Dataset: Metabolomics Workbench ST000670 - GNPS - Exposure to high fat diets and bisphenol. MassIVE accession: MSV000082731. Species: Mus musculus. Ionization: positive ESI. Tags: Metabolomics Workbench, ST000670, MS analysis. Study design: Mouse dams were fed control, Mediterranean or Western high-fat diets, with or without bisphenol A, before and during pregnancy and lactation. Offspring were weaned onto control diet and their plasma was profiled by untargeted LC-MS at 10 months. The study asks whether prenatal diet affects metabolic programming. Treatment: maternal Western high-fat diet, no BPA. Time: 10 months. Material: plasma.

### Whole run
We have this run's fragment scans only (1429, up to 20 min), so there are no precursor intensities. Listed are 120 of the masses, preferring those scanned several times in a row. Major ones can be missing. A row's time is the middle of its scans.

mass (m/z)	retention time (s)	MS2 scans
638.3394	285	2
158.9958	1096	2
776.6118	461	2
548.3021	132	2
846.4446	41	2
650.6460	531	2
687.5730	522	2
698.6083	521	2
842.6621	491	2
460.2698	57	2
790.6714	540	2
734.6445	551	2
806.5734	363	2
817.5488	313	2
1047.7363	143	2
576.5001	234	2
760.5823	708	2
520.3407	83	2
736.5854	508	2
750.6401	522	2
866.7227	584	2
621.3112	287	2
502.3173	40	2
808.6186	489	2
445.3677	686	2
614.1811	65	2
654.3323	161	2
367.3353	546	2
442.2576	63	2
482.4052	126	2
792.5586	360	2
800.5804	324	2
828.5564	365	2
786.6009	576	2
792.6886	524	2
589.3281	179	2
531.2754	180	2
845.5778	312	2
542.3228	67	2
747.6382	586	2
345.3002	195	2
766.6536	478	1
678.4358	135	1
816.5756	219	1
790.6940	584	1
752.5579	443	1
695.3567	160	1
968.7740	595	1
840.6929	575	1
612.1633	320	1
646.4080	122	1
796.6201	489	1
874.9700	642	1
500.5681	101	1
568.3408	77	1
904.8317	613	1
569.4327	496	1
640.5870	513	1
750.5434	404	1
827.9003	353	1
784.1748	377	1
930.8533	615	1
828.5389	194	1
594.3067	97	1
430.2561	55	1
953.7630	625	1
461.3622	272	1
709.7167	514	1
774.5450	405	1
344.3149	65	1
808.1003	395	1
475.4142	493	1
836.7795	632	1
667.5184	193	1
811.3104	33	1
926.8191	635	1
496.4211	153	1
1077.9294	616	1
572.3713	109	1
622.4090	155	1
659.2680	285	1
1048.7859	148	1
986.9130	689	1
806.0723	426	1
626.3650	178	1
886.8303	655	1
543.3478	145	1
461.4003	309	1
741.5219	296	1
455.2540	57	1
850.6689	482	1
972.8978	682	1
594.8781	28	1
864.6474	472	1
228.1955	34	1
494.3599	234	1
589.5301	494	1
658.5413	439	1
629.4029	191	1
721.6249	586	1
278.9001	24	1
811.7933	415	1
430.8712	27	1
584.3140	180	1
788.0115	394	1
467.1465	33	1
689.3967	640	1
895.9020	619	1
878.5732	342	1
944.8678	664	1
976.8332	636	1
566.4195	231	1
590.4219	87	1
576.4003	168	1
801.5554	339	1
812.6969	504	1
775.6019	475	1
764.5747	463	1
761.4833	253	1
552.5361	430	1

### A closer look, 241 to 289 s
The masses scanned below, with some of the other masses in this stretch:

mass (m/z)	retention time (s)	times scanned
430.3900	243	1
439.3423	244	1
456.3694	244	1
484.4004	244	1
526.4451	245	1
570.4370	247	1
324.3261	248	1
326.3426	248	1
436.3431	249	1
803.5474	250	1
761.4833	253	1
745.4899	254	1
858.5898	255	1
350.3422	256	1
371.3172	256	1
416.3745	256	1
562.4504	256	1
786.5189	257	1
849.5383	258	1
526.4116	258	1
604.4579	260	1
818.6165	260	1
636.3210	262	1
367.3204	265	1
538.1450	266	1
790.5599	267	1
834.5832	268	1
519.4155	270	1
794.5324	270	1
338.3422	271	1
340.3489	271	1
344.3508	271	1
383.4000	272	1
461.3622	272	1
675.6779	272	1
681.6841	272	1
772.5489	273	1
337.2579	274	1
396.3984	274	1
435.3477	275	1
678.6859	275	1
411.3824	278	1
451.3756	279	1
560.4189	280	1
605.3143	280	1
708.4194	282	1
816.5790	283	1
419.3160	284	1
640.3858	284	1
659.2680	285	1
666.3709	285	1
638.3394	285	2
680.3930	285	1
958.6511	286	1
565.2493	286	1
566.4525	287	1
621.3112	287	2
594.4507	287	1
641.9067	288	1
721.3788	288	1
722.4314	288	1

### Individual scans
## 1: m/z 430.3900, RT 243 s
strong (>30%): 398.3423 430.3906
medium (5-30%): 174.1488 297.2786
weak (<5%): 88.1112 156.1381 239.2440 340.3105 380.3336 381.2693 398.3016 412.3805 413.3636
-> Likely formula C25H51NO4 ([M+H]+, ion C25H52NO4+).

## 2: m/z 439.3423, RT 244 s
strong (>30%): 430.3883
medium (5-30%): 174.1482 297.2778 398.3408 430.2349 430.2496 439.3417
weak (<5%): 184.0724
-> Ion formula C26H47O5+; adduct and structure open. Another ion of the same compound would help confirm this. Much of the strong signal is not assigned to this ion.

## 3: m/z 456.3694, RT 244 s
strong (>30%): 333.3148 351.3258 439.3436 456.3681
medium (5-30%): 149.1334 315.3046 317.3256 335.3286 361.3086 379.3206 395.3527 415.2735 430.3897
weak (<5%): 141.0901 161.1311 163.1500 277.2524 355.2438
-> Likely formula C26H46O5 ([M+NH4]+, ion C26H50NO5+).
Possible structures for C26H46O5 [M+NH4]+ (probability): CCCCCCCCCCCCCCCCCC=C1CC(CO)(COC(C)=O)OC1=O, p=0.23 | something else, p=0.77
Assigned peaks: 456.3681 precursor | 439.3436 C26H47O5+ (NH3 lost) | 395.3527 C25H47O3+ (CH3NO2 lost) | 379.3206 C24H43O3+ (C2H7NO2 lost) | 361.3086 C24H41O2+ | 351.3258 C23H43O2+ | 333.3148 C23H41O+ | 315.3046 C23H39+ | 277.2524 C19H33O+ | 149.1334 C11H17+

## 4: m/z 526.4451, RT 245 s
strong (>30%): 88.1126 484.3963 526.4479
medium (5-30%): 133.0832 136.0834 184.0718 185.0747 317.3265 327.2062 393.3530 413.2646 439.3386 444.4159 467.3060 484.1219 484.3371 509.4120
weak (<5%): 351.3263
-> Mass differences fit C3H6 to 484.3963. Low-mass fragments fit 88.1126 C5H14N+.

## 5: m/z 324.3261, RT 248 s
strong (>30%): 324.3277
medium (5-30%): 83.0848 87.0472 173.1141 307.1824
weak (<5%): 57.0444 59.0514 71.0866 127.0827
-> Best ion formula, uncertain: C21H42NO+.

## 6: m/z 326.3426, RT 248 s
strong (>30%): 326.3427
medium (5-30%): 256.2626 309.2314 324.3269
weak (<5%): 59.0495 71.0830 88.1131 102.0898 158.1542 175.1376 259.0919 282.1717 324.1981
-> Likely formula C21H43NO ([M+H]+, ion C21H44NO+).

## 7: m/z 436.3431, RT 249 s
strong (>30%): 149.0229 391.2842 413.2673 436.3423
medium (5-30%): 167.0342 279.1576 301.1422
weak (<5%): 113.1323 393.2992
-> Ion formula C26H46NO4+; adduct and structure open. A better scan would help confirm this.

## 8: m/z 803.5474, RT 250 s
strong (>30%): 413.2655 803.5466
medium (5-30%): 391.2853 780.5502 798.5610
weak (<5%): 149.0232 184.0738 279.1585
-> Best ion formula, uncertain: C48H76NaO8+. Class: Benzene and substituted derivatives.
Assigned peaks: 803.5466 precursor | 413.2655 C24H38NaO4+ | 391.2853 C24H39O4+

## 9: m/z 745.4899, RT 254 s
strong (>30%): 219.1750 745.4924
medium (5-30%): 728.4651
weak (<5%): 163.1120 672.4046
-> [M+NH4]+ of C44H61N3O6; best candidate, uncertain: CC(C)(C)c1cc(Cn2c(=O)n(Cc3cc(C(C)(C)C)c(O)c(C(C)(C)C)c3)c(=O)n(Cc3cc(C(C)(C)C)c(O)c(C(C)(C)C)c3)c2=O)ccc1O. Class: Benzene and substituted derivatives.
Possible structures for C44H61N3O6 [M+NH4]+ (probability): CC(C)(C)c1cc(Cn2c(=O)n(Cc3cc(C(C)(C)C)c(O)c(C(C)(C)C)c3)c(=O)n(Cc3cc(C(C)(C)C)c(O)c(C(C)(C)C)c3)c2=O)ccc1O, p=0.67 | something else, p=0.33
Assigned peaks: 745.4924 precursor | 728.4651 C44H62N3O6+ (NH3 lost) | 219.1750 C15H23O+ | 163.1120 C11H15O+

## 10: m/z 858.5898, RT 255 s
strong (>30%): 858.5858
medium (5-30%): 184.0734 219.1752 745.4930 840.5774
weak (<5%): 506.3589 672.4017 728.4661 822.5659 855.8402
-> Best ion formula, uncertain: C46H85NO11P+.
Assigned peaks: 858.5858 precursor | 840.5774 C46H83NO10P+ (H2O lost) | 822.5659 C46H81NO9P+ (2 H2O lost) | 745.4930 C39H72NO10P+• | 728.4661 C39H69O10P+• | 506.3589 C26H53NO6P+ | 219.1752 C15H23O+ | 184.0734 C5H15NO4P+

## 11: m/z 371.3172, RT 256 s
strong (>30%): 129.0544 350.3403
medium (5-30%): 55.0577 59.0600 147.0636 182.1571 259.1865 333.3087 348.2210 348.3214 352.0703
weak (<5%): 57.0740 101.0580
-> Likely formula C22H42O4 ([M+H]+, ion C22H43O4+). Much of the strong signal is not assigned to this ion.

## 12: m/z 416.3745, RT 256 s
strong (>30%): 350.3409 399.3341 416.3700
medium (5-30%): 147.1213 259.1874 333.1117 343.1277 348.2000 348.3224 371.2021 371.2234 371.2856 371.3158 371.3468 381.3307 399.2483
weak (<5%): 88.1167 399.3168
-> Mass differences fit C2H7N to 371.3158. Ranked ion formulas (unconfirmed): C24H50NO4+ 0.18.

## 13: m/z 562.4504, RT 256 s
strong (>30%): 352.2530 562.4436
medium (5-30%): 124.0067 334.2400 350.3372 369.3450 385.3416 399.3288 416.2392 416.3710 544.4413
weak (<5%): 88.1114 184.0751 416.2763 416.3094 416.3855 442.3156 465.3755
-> Mass differences fit H2O to 544.4413. Low-mass fragments fit 88.1114 C5H14N+.

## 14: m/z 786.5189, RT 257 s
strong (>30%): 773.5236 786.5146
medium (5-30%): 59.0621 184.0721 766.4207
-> Best ion formula, uncertain: C46H68N5O6+. Another ion of the same compound would help confirm this.

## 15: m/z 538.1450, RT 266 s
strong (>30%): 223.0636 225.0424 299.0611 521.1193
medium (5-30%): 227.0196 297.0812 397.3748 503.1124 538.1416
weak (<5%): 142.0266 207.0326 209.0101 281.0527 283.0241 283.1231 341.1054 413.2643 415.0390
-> Reads as siloxane background ion.

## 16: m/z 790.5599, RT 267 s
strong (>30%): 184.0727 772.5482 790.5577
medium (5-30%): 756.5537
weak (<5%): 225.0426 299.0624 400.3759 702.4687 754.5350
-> Best ion formula, uncertain: C42H81NO10P+.
Assigned peaks: 790.5577 precursor | 772.5482 C42H79NO9P+ (H2O lost) | 754.5350 C42H77NO8P+ (2 H2O lost) | 702.4687 C37H69NO9P+ (C5H12O lost) | 184.0727 C5H15NO4P+

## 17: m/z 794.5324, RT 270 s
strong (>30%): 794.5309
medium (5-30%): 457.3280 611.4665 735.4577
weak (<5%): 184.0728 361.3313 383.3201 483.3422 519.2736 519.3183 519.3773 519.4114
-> Likely the lipid PC 34:3;O (C42H78NO9P, [M+Na]+).
Assigned peaks: 794.5309 precursor | 735.4577 C39H69NaO9P+ (C3H9N lost)

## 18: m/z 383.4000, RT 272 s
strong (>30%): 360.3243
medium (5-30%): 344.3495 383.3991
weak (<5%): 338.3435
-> Best ion formula, uncertain: C24H51N2O+. A better scan would help confirm this. Much of the strong signal is not assigned to this ion.

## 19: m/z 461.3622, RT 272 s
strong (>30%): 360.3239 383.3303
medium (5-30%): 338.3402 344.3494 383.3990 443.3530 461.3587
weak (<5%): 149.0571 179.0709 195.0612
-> Best ion formula, uncertain: C29H49O4+.
Assigned peaks: 461.3587 precursor | 443.3530 C29H47O3+ (H2O lost) | 383.3303 C27H43O+ (C2H6O3 lost)

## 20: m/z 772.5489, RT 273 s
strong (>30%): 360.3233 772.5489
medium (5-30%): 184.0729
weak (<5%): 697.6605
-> Appears at about the same time as scan 17, and the two masses fit one molecule, C42H78NO9P, as [M+Na]+ there and [M+H]+ here. Likely the lipid PC 34:3;O (C42H78NO9P, [M+H]+). Another ion of the same compound would help confirm this.
Assigned peaks: 772.5489 precursor | 184.0729 C5H15NO4P+

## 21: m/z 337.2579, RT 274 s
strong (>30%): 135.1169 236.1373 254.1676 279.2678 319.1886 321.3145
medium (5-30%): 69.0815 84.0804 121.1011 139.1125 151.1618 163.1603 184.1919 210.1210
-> Low-mass fragments fit 139.1125 C9H15O+, 135.1169 C10H15+, 121.1011 C9H13+, 84.0804 C5H10N+.

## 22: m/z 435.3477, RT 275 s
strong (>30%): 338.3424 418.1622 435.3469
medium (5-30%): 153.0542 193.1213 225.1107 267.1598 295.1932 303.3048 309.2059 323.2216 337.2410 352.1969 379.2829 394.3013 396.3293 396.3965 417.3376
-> Mass differences fit H2O to 417.3376, C5H8O4 to 303.3048.

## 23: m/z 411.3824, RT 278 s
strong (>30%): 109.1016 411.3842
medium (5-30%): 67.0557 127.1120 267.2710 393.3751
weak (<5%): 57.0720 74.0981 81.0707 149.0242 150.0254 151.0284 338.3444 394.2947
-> Best ion formula, uncertain: C26H51O3+. The call may need more than this one scan.
Assigned peaks: 411.3842 precursor | 393.3751 C26H49O2+ (H2O lost) | 127.1120 C8H15O+ | 109.1016 C8H13+

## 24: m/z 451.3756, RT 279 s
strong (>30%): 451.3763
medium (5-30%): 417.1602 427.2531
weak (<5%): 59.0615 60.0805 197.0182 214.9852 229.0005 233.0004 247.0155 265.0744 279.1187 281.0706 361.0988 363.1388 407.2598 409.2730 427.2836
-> Best ion formula, uncertain: C26H52NaO4+. Another ion of the same compound would help confirm this.

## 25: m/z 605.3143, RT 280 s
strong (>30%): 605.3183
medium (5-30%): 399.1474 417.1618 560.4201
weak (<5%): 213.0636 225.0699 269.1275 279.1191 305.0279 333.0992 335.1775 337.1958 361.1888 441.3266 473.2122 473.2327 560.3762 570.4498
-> Best ion formula, uncertain: C33H51O6P2+. A better scan would help confirm this.

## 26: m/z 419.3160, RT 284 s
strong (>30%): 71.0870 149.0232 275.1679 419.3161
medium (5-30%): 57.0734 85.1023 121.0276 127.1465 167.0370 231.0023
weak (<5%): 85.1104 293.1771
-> Best ion formula, uncertain: C26H43O4+. Another ion of the same compound would help confirm this.

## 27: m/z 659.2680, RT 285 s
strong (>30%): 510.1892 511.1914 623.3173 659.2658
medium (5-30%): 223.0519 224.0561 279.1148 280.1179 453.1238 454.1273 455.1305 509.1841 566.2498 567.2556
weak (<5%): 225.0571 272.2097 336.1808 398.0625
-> Best ion formula, uncertain: C33H50KO7P2+. Another ion of the same compound would help confirm this.

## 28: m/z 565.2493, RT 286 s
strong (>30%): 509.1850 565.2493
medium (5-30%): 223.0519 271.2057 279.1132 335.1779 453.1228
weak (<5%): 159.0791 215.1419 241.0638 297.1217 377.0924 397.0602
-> Best ion formula, uncertain: C29H43O7P2+.
Assigned peaks: 565.2493 precursor | 509.1850 C25H35O7P2+ (C4H8 lost) | 453.1228 C21H27O7P2+ | 397.0602 C17H19O7P2+ | 271.2057 C19H27O+ | 223.0519 C11H12O3P+ | 215.1419 C15H19O+

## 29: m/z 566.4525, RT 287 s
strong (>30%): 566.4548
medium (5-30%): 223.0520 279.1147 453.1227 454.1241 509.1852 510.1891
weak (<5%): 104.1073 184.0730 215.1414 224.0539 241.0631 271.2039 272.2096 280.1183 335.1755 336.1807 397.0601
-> Best ion formula, uncertain: C30H65NO6P+.

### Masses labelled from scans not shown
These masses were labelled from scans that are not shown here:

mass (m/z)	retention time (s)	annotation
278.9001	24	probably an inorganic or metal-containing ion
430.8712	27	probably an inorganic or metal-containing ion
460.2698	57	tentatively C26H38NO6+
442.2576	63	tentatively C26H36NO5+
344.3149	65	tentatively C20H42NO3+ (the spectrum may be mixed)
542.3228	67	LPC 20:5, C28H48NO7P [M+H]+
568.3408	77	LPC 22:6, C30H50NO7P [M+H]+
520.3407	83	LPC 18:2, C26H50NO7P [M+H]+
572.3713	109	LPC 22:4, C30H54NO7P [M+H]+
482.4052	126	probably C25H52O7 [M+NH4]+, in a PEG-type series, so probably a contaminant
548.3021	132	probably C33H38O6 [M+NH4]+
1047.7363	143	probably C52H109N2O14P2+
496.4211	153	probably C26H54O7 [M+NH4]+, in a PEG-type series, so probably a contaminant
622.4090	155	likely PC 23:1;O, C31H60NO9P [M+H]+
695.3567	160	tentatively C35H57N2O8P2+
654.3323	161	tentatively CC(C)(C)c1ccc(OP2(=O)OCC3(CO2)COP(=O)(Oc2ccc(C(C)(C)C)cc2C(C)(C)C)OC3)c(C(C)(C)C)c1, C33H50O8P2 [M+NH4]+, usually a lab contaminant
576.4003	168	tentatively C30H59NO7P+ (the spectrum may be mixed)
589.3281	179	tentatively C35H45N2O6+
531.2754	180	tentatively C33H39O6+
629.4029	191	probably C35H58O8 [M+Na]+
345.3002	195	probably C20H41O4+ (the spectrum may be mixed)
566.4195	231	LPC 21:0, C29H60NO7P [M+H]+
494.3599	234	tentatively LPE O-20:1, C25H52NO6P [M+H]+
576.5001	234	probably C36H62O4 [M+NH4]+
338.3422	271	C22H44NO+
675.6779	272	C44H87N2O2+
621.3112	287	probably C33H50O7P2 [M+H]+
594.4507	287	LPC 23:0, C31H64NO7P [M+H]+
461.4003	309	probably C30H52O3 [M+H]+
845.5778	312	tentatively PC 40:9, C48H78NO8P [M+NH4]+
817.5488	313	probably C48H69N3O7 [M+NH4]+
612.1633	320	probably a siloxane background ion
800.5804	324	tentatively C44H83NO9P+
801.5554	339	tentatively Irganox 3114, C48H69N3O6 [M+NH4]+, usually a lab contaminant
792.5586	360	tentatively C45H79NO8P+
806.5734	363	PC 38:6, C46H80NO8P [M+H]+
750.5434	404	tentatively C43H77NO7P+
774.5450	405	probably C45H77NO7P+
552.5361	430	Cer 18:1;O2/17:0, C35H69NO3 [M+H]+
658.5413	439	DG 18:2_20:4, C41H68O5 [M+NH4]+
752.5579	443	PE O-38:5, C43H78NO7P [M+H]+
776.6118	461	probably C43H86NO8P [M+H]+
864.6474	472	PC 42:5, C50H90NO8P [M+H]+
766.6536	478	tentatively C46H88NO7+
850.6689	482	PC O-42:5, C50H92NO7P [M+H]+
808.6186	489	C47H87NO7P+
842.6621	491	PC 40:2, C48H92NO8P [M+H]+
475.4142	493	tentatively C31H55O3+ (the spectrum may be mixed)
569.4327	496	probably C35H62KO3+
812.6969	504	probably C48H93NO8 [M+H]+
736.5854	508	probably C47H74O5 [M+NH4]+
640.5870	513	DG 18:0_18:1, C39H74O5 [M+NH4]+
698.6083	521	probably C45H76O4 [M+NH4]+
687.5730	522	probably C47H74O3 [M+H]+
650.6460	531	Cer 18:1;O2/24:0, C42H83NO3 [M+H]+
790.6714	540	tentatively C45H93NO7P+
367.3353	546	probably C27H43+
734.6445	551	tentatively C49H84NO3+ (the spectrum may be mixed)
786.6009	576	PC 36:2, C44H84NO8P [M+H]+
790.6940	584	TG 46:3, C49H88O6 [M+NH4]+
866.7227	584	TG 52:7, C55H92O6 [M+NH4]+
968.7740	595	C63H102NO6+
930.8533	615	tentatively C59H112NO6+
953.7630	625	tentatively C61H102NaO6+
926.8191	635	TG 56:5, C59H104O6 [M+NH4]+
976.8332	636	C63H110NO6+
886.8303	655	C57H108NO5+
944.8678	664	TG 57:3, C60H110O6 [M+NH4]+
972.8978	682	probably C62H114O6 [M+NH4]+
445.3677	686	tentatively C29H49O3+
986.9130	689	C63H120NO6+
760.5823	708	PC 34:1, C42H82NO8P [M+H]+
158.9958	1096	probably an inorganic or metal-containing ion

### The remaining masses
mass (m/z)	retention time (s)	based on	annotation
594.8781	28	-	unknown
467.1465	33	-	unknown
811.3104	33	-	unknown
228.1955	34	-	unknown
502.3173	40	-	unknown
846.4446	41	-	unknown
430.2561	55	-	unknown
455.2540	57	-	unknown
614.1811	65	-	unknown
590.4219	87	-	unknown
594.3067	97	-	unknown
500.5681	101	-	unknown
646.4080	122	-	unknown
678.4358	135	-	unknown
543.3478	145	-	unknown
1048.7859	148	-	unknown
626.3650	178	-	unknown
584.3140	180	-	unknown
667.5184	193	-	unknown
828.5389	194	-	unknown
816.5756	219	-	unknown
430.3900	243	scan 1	probably C25H51NO4 [M+H]+
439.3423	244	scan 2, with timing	probably [M+H]+ of the molecule that gives 456.3694 (C26H46O5)
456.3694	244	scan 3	probably C26H46O5 [M+NH4]+
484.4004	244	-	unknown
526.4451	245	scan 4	unknown
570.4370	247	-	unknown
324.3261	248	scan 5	tentatively C21H42NO+
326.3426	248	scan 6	probably C21H43NO [M+H]+
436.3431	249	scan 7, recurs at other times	probably C26H46NO4+ (perhaps background, or a peak's tail)
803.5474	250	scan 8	tentatively C48H76NaO8+
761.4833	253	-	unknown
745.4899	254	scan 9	tentatively CC(C)(C)c1cc(Cn2c(=O)n(Cc3cc(C(C)(C)C)c(O)c(C(C)(C)C)c3)c(=O)n(Cc3cc(C(C)(C)C)c(O)c(C(C)(C)C)c3)c2=O)ccc1O, C44H61N3O6 [M+NH4]+, usually a lab contaminant
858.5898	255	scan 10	tentatively C46H85NO11P+
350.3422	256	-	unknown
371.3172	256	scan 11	probably C22H42O4 [M+H]+ (the spectrum may be mixed)
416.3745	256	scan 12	unknown
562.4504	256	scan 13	unknown
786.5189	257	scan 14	tentatively C46H68N5O6+
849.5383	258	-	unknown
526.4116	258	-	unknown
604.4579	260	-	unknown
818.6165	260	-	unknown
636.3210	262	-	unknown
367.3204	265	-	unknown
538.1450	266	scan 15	probably a siloxane background ion
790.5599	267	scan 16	tentatively C42H81NO10P+
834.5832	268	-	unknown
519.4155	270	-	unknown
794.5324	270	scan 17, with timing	probably [M+Na]+ of the molecule that gives 772.5489 (likely PC 34:3;O)
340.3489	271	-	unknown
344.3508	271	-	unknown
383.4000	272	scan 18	tentatively C24H51N2O+ (the spectrum may be mixed)
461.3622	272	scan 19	tentatively C29H49O4+
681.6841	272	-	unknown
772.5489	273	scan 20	likely PC 34:3;O, C42H78NO9P [M+H]+
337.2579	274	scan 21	unknown
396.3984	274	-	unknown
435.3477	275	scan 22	unknown
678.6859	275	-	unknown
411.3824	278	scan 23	tentatively C26H51O3+
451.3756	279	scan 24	tentatively C26H52NaO4+
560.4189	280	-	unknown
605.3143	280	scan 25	tentatively C33H51O6P2+
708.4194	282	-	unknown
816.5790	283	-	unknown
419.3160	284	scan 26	tentatively C26H43O4+
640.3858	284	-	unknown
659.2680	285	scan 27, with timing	probably [M+K]+ of the molecule that gives 621.3112 (C33H50O7P2)
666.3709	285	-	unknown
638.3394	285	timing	probably [M+NH4]+ of the molecule that gives 621.3112 (C33H50O7P2)
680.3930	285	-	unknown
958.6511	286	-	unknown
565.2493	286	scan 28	tentatively C29H43O7P2+
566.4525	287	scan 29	tentatively C30H65NO6P+
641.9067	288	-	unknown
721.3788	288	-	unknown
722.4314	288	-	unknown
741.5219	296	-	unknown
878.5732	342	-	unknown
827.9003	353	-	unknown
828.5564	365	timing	probably [M+Na]+ of the molecule that gives 806.5734 (PC 38:6)
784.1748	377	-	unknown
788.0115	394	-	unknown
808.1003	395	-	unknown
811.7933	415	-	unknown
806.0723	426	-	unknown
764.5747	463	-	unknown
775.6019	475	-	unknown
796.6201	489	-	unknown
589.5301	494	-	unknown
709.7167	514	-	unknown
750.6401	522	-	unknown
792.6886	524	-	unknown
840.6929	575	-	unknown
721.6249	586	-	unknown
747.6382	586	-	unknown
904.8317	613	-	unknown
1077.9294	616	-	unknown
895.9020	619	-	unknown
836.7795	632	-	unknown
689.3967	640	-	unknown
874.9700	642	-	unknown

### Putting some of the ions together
- At 244 s, 2 masses probably come from one molecule, C26H46O5: 456.3694 [M+NH4]+ and 439.3423 [M+H]+.
- At 273 s, 2 masses probably come from one molecule, likely PC 34:3;O (C42H78NO9P): 772.5489 [M+H]+ and 794.5324 [M+Na]+.
- At 287 s, 3 masses probably come from one molecule, C33H50O7P2: 621.3112 [M+H]+, 638.3394 [M+NH4]+ and 659.2680 [M+K]+.
- At 363 s, 2 masses probably come from one molecule, PC 38:6 (C46H80NO8P): 806.5734 [M+H]+ and 828.5564 [M+Na]+.